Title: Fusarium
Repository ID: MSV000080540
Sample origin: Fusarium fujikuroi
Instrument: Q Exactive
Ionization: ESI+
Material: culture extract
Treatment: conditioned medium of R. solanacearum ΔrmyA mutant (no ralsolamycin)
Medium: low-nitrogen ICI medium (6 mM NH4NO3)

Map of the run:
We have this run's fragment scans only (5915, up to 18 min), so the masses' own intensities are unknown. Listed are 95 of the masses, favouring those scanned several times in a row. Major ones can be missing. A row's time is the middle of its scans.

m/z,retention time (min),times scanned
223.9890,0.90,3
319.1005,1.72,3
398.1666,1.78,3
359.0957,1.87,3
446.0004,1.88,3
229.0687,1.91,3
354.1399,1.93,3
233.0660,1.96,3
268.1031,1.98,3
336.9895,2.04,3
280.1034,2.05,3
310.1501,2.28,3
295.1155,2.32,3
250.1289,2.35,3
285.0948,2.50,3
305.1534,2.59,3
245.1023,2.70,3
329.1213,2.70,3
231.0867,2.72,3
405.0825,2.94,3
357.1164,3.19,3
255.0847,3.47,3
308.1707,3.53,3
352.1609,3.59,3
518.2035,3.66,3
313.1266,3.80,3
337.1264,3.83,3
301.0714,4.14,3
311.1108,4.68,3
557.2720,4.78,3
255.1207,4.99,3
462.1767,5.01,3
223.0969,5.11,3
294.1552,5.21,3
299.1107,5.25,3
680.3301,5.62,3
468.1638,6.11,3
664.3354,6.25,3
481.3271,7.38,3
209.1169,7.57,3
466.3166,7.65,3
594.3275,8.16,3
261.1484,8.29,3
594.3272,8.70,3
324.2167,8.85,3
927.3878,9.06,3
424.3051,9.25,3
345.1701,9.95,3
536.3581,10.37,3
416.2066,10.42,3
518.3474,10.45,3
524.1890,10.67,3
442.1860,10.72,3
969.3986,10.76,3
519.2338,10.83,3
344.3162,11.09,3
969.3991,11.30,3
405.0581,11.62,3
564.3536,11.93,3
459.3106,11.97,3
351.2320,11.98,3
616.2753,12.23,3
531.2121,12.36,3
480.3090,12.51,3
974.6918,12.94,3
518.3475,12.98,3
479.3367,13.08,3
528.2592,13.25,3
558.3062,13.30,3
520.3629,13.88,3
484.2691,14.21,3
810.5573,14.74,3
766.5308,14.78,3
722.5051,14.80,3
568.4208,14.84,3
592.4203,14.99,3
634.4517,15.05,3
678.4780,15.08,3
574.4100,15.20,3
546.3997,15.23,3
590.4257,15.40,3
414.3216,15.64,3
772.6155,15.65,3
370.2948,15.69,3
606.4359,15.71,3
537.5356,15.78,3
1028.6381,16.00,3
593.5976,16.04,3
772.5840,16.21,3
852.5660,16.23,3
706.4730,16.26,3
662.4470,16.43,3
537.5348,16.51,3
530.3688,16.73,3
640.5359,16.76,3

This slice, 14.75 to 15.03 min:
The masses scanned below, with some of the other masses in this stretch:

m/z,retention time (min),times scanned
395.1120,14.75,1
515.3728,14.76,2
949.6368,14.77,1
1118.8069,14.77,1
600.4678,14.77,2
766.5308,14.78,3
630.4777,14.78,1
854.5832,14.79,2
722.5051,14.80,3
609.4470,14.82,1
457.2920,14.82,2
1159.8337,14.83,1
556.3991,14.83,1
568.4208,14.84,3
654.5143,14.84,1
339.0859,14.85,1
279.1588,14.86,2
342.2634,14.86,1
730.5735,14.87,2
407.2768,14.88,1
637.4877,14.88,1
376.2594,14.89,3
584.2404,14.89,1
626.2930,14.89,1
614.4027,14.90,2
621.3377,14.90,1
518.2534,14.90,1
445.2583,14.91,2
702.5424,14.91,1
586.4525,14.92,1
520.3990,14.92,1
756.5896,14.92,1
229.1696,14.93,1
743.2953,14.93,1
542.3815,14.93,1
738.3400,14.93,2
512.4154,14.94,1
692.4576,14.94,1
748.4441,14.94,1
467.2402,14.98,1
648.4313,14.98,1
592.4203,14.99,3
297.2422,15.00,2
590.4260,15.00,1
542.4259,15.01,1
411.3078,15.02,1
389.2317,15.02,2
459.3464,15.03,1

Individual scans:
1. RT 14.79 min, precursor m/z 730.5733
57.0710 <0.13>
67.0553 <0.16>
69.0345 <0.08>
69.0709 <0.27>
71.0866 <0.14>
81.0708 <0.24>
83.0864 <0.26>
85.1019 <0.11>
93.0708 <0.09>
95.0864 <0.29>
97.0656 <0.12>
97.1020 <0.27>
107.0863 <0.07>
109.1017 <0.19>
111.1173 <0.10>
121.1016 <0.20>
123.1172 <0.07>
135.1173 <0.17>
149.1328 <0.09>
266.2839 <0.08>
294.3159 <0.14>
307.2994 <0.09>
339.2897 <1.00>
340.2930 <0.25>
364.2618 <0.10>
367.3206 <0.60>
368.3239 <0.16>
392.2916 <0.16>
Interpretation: Composition C41H81NO7P+; not identified further. Estimated probability 1.00.
Peak assignments: 57.0710 C4H9+; 67.0553 C5H7+; 69.0345 C4H5O+; 69.0709 C5H9+; 71.0866 C5H11+; 81.0708 C6H9+; 83.0864 C6H11+; 85.1019 C6H13+; 93.0708 C7H9+; 95.0864 C7H11+; 97.0656 C6H9O+; 97.1020 C7H13+; 107.0863 C8H11+; 109.1017 C8H13+; 111.1173 C8H15+; 121.1016 C9H13+; 123.1172 C9H15+; 135.1173 C10H15+; 149.1328 C11H17+; 294.3159 C20H40N+; 307.2994 C21H39O+; 339.2897 C21H39O3+; 364.2618 C18H39NO4P+; 367.3206 C23H43O3+

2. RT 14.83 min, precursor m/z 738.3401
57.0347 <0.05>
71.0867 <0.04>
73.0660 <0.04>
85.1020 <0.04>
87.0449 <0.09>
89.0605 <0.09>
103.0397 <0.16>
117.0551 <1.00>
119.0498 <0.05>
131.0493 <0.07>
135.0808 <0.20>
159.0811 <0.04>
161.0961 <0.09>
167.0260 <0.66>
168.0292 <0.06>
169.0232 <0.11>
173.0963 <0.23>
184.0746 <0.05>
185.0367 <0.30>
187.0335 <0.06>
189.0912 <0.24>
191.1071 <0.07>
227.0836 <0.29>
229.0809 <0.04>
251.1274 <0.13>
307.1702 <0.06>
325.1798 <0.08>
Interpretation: Best formula C40H44FN7O6 as [M+H]+; not identified further.
Peak assignments: 71.0867 C5H11+; 73.0660 C4H9O+; 85.1020 C6H13+; 87.0449 C4H7O2+; 103.0397 C4H7O3+; 117.0551 C5H9O3+; 131.0493 C9H7O+; 135.0808 C9H11O+; 159.0811 C11H11O+; 167.0260 C7H4FN2O2+; 173.0963 C12H13O+; 185.0367 C7H6FN2O3+; 189.0912 C12H13O2+; 191.1071 C12H15O2+; 227.0836 C10H12FN2O3+; 251.1274 C7H16FN6O3+

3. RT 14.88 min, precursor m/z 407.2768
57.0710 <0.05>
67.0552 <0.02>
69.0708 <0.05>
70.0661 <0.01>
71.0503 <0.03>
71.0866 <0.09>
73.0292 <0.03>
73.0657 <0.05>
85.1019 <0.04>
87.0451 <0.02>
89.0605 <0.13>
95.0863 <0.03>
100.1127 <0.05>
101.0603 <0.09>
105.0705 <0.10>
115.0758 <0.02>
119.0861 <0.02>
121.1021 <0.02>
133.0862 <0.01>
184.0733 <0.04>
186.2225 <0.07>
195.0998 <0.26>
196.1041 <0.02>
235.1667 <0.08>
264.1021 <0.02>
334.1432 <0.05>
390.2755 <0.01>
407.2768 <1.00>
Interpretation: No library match. No confident formula. Fragments with one fitting formula: 133.0862 C6H13O3+, 121.1021 C9H13+, 119.0861 C9H11+, 115.0758 C6H11O2+, 105.0705 C8H9+, 101.0603 C5H9O2+, 100.1127 C6H14N+, 95.0863 C7H11+, 89.0605 C4H9O2+, 85.1019 C6H13+, 73.0657 C4H9O+, 73.0292 C3H5O2+, 70.0661 C4H8N+, 69.0708 C5H9+. Possible markers: 89.0605 (polyethylene glycol unit).

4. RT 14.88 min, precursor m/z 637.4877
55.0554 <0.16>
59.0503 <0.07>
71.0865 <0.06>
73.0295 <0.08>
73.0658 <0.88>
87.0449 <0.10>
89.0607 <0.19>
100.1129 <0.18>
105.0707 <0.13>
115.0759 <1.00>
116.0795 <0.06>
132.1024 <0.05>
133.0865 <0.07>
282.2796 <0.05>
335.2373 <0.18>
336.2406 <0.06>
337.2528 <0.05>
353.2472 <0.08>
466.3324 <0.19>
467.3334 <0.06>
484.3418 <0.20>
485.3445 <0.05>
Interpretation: Tentative composition C34H69O10+. Estimated probability 0.58.
Peak assignments: 55.0554 C4H7+; 59.0503 C3H7O+; 71.0865 C5H11+; 73.0295 C3H5O2+; 73.0658 C4H9O+; 87.0449 C4H7O2+; 105.0707 C8H9+; 115.0759 C6H11O2+; 335.2373 C24H31O+; 337.2528 C24H33O+

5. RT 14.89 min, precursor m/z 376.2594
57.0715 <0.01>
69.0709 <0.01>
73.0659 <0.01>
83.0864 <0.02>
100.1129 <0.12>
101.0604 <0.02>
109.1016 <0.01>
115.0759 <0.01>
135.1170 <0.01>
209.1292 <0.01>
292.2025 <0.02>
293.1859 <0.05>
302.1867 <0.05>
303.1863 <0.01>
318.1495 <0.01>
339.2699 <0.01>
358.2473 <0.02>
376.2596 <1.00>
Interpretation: Likely formula C21H33N3O3 ([M+H]+, ion C21H34N3O3+). Estimated probability 0.81.
Peak assignments: 69.0709 C5H9+; 73.0659 C4H9O+; 83.0864 C6H11+; 100.1129 C6H14N+; 101.0604 C5H9O2+; 109.1016 C8H13+; 115.0759 C6H11O2+; 135.1170 C10H15+; 209.1292 C11H17N2O2+; 292.2025 C16H26N3O2+ loss of C5H8O; 293.1859 C16H25N2O3+ loss of C5H9N; 302.1867 C17H24N3O2+ loss of C4H10O; 376.2596 precursor
Possible structures for C21H33N3O3 [M+H]+ (probability): CC(C)(C)C(=O)Nc1cc(NC(=O)C(C)(C)C)cc(NC(=O)C(C)(C)C)c1 (36%); something else (64%)

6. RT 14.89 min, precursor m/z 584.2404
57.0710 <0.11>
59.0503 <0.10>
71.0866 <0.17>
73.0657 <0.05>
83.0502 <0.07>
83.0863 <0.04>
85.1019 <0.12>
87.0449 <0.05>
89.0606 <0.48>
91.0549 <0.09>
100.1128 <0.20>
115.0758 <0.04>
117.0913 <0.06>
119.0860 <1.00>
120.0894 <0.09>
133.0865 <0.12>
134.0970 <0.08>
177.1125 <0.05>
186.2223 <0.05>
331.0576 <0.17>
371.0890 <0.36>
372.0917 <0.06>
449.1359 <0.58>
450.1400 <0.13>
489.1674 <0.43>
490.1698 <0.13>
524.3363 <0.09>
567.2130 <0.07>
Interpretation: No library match. No confident formula. Fragments with one fitting formula: 134.0970 C9H12N+, 133.0865 C6H13O3+, 119.0860 C9H11+, 117.0913 C6H13O2+, 100.1128 C6H14N+, 91.0549 C7H7+, 89.0606 C4H9O2+, 87.0449 C4H7O2+, 85.1019 C6H13+, 83.0502 C5H7O+, 73.0657 C4H9O+. Possible markers: 89.0606 (polyethylene glycol unit).

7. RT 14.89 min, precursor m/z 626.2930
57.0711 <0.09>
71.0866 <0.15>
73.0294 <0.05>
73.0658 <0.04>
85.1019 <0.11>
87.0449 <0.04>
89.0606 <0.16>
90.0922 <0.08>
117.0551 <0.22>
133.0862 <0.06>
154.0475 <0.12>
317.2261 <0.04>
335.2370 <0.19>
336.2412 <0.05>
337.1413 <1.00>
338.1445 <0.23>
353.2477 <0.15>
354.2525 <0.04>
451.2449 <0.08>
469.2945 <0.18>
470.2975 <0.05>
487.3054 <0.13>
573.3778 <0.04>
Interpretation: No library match. No confident formula. Fragments with one fitting formula: 133.0862 C6H13O3+, 117.0551 C5H9O3+, 90.0922 C4H12NO+, 89.0606 C4H9O2+, 85.1019 C6H13+. Possible markers: 89.0606 (polyethylene glycol unit).

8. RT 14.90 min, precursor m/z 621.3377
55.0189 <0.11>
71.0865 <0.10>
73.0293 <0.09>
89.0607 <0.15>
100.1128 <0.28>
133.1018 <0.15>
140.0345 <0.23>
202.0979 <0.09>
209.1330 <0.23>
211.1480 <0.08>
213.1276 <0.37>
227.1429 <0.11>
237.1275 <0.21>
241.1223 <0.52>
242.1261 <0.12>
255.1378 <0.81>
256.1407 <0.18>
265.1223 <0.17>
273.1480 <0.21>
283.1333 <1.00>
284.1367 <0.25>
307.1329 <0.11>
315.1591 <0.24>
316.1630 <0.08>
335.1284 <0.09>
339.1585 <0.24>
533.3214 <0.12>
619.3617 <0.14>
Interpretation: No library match. No confident formula. Fragments with one fitting formula: 140.0345 C6H6NO3+, 133.1018 C10H13+, 100.1128 C6H14N+, 89.0607 C4H9O2+, 73.0293 C3H5O2+.

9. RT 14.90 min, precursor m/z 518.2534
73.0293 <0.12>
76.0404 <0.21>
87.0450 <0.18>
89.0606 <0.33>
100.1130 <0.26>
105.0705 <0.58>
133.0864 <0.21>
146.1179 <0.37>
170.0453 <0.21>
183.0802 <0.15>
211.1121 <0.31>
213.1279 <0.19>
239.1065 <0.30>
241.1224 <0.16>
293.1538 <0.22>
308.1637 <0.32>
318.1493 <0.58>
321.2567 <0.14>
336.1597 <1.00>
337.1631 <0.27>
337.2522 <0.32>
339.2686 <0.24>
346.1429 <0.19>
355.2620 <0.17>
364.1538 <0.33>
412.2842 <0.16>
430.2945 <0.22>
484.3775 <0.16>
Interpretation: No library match. No confident formula. Fragments with one fitting formula: 146.1179 C7H16NO2+, 133.0864 C6H13O3+, 105.0705 C8H9+, 100.1130 C6H14N+, 89.0606 C4H9O2+, 87.0450 C4H7O2+, 73.0293 C3H5O2+. Possible markers: 133.0864 (polyethylene glycol unit), 89.0606 (polyethylene glycol unit).

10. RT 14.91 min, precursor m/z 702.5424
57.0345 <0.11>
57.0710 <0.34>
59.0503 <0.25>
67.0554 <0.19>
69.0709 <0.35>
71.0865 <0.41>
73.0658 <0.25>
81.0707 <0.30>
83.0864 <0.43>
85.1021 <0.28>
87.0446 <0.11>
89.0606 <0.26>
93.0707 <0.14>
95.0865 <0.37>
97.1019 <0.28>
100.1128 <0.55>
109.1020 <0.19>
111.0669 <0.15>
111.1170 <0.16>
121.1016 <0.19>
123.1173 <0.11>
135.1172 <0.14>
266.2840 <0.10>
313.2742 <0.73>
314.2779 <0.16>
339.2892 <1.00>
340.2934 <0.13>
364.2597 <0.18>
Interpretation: Composition C39H77NO7P+; not identified further. Estimated probability 1.00.
Peak assignments: 57.0345 C3H5O+; 57.0710 C4H9+; 59.0503 C3H7O+; 67.0554 C5H7+; 69.0709 C5H9+; 71.0865 C5H11+; 73.0658 C4H9O+; 81.0707 C6H9+; 83.0864 C6H11+; 85.1021 C6H13+; 87.0446 C4H7O2+; 93.0707 C7H9+; 95.0865 C7H11+; 97.1019 C7H13+; 100.1128 C6H14N+; 109.1020 C8H13+; 111.1170 C8H15+; 121.1016 C9H13+; 123.1173 C9H15+; 135.1172 C10H15+; 313.2742 C19H37O3+; 339.2892 C21H39O3+

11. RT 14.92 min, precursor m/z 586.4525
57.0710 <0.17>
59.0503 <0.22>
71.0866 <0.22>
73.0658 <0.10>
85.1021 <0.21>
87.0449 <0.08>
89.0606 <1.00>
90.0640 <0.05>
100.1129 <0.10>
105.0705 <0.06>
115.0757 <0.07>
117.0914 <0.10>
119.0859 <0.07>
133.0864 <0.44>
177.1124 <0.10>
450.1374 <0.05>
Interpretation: Composition C29H64NO10+; not identified further. Estimated probability 0.99. Class: Organooxygen compounds.
Peak assignments: 57.0710 C4H9+; 59.0503 C3H7O+; 71.0866 C5H11+; 73.0658 C4H9O+; 85.1021 C6H13+; 87.0449 C4H7O2+; 89.0606 C4H9O2+; 105.0705 C8H9+; 115.0757 C6H11O2+; 117.0914 C6H13O2+; 119.0859 C9H11+; 133.0864 C6H13O3+; 177.1124 C8H17O4+

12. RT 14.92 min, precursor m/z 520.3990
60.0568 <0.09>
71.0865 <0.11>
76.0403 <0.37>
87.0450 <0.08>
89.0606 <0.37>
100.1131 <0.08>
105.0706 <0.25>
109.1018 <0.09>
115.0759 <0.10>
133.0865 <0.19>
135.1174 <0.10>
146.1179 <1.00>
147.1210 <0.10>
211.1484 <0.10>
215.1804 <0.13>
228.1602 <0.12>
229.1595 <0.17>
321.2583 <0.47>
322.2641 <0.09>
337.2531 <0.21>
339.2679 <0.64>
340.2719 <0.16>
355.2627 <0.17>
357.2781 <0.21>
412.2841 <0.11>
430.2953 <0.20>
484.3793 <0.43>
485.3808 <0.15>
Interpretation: Likely formula C31H53NO5 ([M+H]+, ion C31H54NO5+). Estimated probability 0.97.
Peak assignments: 71.0865 C5H11+; 76.0403 C2H6NO2+; 87.0450 C4H7O2+; 100.1131 C6H14N+; 105.0706 C8H9+; 109.1018 C8H13+; 115.0759 C6H11O2+; 135.1174 C10H15+; 146.1179 C7H16NO2+; 211.1484 C16H19+; 215.1804 C16H23+; 228.1602 C12H22NO3+; 229.1595 C16H21O+; 484.3793 C31H50NO3+ loss of 2 H2O

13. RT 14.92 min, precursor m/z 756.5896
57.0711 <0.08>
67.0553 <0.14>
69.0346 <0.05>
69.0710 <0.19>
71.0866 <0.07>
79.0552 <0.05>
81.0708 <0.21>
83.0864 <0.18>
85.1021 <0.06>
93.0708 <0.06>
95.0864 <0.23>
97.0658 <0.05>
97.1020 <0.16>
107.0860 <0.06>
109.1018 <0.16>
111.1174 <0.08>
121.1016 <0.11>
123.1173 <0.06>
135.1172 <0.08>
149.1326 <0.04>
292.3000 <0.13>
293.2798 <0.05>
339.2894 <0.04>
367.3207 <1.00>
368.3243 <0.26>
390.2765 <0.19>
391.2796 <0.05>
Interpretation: Likely formula C43H82NO7P ([M+H]+, ion C43H83NO7P+). Estimated probability 0.98.
Peak assignments: 57.0711 C4H9+; 67.0553 C5H7+; 69.0346 C4H5O+; 69.0710 C5H9+; 71.0866 C5H11+; 79.0552 C6H7+; 81.0708 C6H9+; 83.0864 C6H11+; 85.1021 C6H13+; 93.0708 C7H9+; 95.0864 C7H11+; 97.0658 C6H9O+; 97.1020 C7H13+; 107.0860 C8H11+; 109.1018 C8H13+; 111.1174 C8H15+; 121.1016 C9H13+; 123.1173 C9H15+; 135.1172 C10H15+; 149.1326 C11H17+; 292.3000 C20H38N+; 339.2894 C21H39O3+; 367.3207 C23H43O3+; 390.2765 C20H41NO4P+

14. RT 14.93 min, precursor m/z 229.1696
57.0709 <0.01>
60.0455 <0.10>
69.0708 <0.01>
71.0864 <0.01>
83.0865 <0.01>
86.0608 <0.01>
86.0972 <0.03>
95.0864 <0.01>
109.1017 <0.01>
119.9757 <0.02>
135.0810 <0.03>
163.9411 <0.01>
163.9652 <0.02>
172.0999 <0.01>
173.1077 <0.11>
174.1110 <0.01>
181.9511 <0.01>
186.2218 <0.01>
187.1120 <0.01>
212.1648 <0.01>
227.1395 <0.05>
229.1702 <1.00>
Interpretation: Tentative composition C15H21N2+.

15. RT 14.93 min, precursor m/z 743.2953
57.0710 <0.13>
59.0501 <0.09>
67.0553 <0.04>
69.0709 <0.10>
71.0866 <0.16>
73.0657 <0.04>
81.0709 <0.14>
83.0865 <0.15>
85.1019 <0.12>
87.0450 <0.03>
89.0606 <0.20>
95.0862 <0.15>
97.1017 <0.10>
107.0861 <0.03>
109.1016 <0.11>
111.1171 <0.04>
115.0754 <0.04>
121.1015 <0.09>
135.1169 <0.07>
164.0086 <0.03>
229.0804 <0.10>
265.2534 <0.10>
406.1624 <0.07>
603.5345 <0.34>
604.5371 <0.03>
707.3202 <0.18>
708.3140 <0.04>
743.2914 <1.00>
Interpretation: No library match. No confident formula. Neutral losses: HCl to 707.3202. Fragments with one fitting formula: 135.1169 C10H15+, 121.1015 C9H13+, 111.1171 C8H15+, 109.1016 C8H13+, 107.0861 C8H11+, 97.1017 C7H13+, 95.0862 C7H11+, 89.0606 C4H9O2+, 87.0450 C4H7O2+, 85.1019 C6H13+, 83.0865 C6H11+, 81.0709 C6H9+, 73.0657 C4H9O+. Possible markers: 89.0606 (polyethylene glycol unit).

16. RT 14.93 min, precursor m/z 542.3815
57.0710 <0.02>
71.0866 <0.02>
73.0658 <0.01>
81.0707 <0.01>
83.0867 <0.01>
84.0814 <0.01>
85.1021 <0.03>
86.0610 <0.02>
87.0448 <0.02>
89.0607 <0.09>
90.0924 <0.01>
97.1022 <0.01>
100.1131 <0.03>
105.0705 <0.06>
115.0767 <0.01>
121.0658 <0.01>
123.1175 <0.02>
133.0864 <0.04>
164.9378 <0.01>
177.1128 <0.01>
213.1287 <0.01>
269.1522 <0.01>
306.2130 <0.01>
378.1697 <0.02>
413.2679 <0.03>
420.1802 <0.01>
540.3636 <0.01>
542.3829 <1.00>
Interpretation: Appears at about the same time as scan 12, and the two masses fit one molecule, C31H53NO5, as [M+H]+ there and [M+Na]+ here. So this ion is probably C31H53NNaO5+.
Peak assignments: 57.0710 C4H9+; 71.0866 C5H11+; 73.0658 C4H9O+; 81.0707 C6H9+; 83.0867 C6H11+; 84.0814 C5H10N+; 85.1021 C6H13+; 86.0610 C4H8NO+; 87.0448 C4H7O2+; 90.0924 C4H12NO+; 97.1022 C7H13+; 100.1131 C6H14N+; 105.0705 C8H9+; 115.0767 C6H11O2+; 121.0658 C8H9O+; 123.1175 C9H15+; 213.1287 C15H17O+; 269.1522 C16H22NaO2+; 413.2679 C24H38NaO4+; 542.3829 precursor

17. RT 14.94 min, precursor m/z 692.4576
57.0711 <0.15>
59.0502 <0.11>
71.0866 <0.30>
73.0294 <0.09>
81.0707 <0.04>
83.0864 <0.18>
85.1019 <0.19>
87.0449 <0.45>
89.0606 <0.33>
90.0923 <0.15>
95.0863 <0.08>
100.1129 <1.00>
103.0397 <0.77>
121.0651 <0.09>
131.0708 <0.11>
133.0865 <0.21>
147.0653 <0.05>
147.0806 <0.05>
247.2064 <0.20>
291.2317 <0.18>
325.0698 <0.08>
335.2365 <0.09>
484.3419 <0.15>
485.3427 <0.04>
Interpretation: Composition C35H66NO12+; not identified further. Estimated probability 1.00.
Peak assignments: 57.0711 C4H9+; 59.0502 C3H7O+; 71.0866 C5H11+; 73.0294 C3H5O2+; 81.0707 C6H9+; 83.0864 C6H11+; 85.1019 C6H13+; 87.0449 C4H7O2+; 89.0606 C4H9O2+; 95.0863 C7H11+; 103.0397 C4H7O3+; 121.0651 C8H9O+; 131.0708 C6H11O3+; 133.0865 C6H13O3+; 147.0653 C6H11O4+; 147.0806 C10H11O+; 247.2064 C17H27O+; 291.2317 C19H31O2+; 484.3419 C27H48O7+•

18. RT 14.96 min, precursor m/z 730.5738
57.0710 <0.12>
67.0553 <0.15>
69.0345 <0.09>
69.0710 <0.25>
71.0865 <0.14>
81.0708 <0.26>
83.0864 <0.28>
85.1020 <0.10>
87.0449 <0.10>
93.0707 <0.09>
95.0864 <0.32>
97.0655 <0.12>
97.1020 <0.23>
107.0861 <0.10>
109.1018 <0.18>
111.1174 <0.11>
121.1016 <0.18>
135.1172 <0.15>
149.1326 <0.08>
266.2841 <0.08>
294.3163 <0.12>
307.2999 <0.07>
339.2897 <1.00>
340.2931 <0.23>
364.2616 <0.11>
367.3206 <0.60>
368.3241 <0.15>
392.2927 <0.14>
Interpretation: Composition C41H81NO7P+; not identified further. Estimated probability 1.00.
Peak assignments: 57.0710 C4H9+; 67.0553 C5H7+; 69.0345 C4H5O+; 69.0710 C5H9+; 71.0865 C5H11+; 81.0708 C6H9+; 83.0864 C6H11+; 85.1020 C6H13+; 87.0449 C4H7O2+; 93.0707 C7H9+; 95.0864 C7H11+; 97.0655 C6H9O+; 97.1020 C7H13+; 107.0861 C8H11+; 109.1018 C8H13+; 111.1174 C8H15+; 121.1016 C9H13+; 135.1172 C10H15+; 149.1326 C11H17+; 266.2841 C18H36N+; 294.3163 C20H40N+; 307.2999 C21H39O+; 339.2897 C21H39O3+; 364.2616 C18H39NO4P+; 367.3206 C23H43O3+; 392.2927 C20H43NO4P+

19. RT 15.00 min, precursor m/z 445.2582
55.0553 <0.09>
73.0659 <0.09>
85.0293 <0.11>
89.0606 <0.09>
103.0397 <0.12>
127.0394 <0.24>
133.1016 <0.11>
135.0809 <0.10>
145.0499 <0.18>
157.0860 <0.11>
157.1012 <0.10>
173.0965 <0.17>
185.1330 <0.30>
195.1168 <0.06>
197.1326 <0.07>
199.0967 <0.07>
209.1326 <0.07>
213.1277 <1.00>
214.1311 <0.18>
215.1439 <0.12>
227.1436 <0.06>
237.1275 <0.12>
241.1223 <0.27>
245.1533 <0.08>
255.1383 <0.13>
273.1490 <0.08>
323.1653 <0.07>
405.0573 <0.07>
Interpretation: Likely formula C26H36O6 ([M+H]+, ion C26H37O6+). Estimated probability 0.76.
Peak assignments: 55.0553 C4H7+; 73.0659 C4H9O+; 85.0293 C4H5O2+; 103.0397 C4H7O3+; 127.0394 C6H7O3+; 133.1016 C10H13+; 135.0809 C9H11O+; 145.0499 C6H9O4+; 157.0860 C8H13O3+; 157.1012 C12H13+; 173.0965 C12H13O+; 185.1330 C14H17+; 195.1168 C15H15+; 197.1326 C15H17+; 199.0967 C10H15O4+; 209.1326 C16H17+; 213.1277 C15H17O+; 215.1439 C15H19O+; 227.1436 C16H19O+; 237.1275 C17H17O+; 241.1223 C16H17O2+; 255.1383 C17H19O2+; 273.1490 C17H21O3+

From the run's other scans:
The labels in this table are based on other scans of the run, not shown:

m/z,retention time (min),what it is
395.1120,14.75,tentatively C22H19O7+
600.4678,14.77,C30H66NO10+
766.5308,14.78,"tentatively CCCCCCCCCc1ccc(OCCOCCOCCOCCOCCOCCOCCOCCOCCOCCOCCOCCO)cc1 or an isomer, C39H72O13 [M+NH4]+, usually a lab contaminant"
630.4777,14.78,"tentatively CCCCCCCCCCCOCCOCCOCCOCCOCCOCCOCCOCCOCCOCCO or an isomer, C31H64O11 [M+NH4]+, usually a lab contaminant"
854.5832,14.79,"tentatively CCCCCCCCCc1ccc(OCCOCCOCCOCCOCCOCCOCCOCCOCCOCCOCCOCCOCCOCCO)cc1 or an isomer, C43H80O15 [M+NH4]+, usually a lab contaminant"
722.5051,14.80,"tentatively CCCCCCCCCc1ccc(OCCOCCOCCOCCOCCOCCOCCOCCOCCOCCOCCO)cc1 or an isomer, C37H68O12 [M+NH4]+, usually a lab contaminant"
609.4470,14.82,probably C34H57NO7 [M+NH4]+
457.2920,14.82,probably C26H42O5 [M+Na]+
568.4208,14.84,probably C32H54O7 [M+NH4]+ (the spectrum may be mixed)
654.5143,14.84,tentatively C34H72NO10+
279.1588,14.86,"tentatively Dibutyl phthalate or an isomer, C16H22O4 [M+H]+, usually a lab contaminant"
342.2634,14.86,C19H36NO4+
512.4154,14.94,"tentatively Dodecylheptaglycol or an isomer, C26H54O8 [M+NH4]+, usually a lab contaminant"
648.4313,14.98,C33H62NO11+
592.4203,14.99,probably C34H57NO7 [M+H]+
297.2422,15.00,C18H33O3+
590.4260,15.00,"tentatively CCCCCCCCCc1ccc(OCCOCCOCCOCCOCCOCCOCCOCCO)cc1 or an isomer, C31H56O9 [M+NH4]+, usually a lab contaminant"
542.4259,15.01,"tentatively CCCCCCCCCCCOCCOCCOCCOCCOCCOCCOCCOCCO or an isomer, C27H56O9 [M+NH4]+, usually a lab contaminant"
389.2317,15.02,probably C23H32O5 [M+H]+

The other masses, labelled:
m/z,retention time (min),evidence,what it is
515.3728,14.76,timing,probably [M+H-2H2O]+ of the molecule that gives 568.4208 (C32H54O7)
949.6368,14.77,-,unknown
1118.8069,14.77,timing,probably [2M+NH4]+ of the molecule that gives 568.4208 (C32H54O7)
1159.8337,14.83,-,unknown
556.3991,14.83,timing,probably [M+H-2H2O]+ of the molecule that gives 609.4470 (C34H57NO7)
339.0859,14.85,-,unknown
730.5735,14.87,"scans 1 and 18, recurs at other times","C41H81NO7P+ (perhaps background, or a peak's tail)"
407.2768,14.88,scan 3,unknown
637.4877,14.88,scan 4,tentatively C34H69O10+
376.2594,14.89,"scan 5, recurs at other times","probably C21H33N3O3 [M+H]+ (perhaps background, or a peak's tail)"
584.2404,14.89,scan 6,unknown
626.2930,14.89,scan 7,unknown
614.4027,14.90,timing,probably [M+Na]+ of the molecule that gives 609.4470 (C34H57NO7)
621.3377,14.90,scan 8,unknown
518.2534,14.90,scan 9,unknown
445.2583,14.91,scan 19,probably C26H36O6 [M+H]+
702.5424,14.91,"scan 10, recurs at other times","C39H77NO7P+ (perhaps background, or a peak's tail)"
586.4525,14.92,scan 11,C29H64NO10+
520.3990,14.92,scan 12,probably C31H53NO5 [M+H]+
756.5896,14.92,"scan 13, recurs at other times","probably C43H82NO7P [M+H]+ (perhaps background, or a peak's tail)"
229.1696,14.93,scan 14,tentatively C15H21N2+
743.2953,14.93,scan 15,unknown
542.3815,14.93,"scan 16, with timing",probably [M+Na]+ of the molecule that gives 520.3990 (C31H53NO5)
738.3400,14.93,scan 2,probably C40H44FN7O6 [M+H]+
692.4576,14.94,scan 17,C35H66NO12+
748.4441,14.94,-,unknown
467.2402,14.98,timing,probably [M+Na]+ of the molecule that gives 445.2583 (C26H36O6)
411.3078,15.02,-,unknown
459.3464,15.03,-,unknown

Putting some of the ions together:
- At 14.82 min, 3 masses probably come from one molecule, C34H57NO7: 609.4470 [M+NH4]+, 614.4027 [M+Na]+ and 556.3991 [M+H-2H2O]+.
- At 14.84 min, 3 masses probably come from one molecule, C32H54O7: 568.4208 [M+NH4]+, 515.3728 [M+H-2H2O]+ and 1118.8069 [2M+NH4]+.
- At 14.91 min, 2 masses probably come from one molecule, C26H36O6: 445.2583 [M+H]+ and 467.2402 [M+Na]+.
- At 14.92 min, 2 masses probably come from one molecule, C31H53NO5: 520.3990 [M+H]+ and 542.3815 [M+Na]+.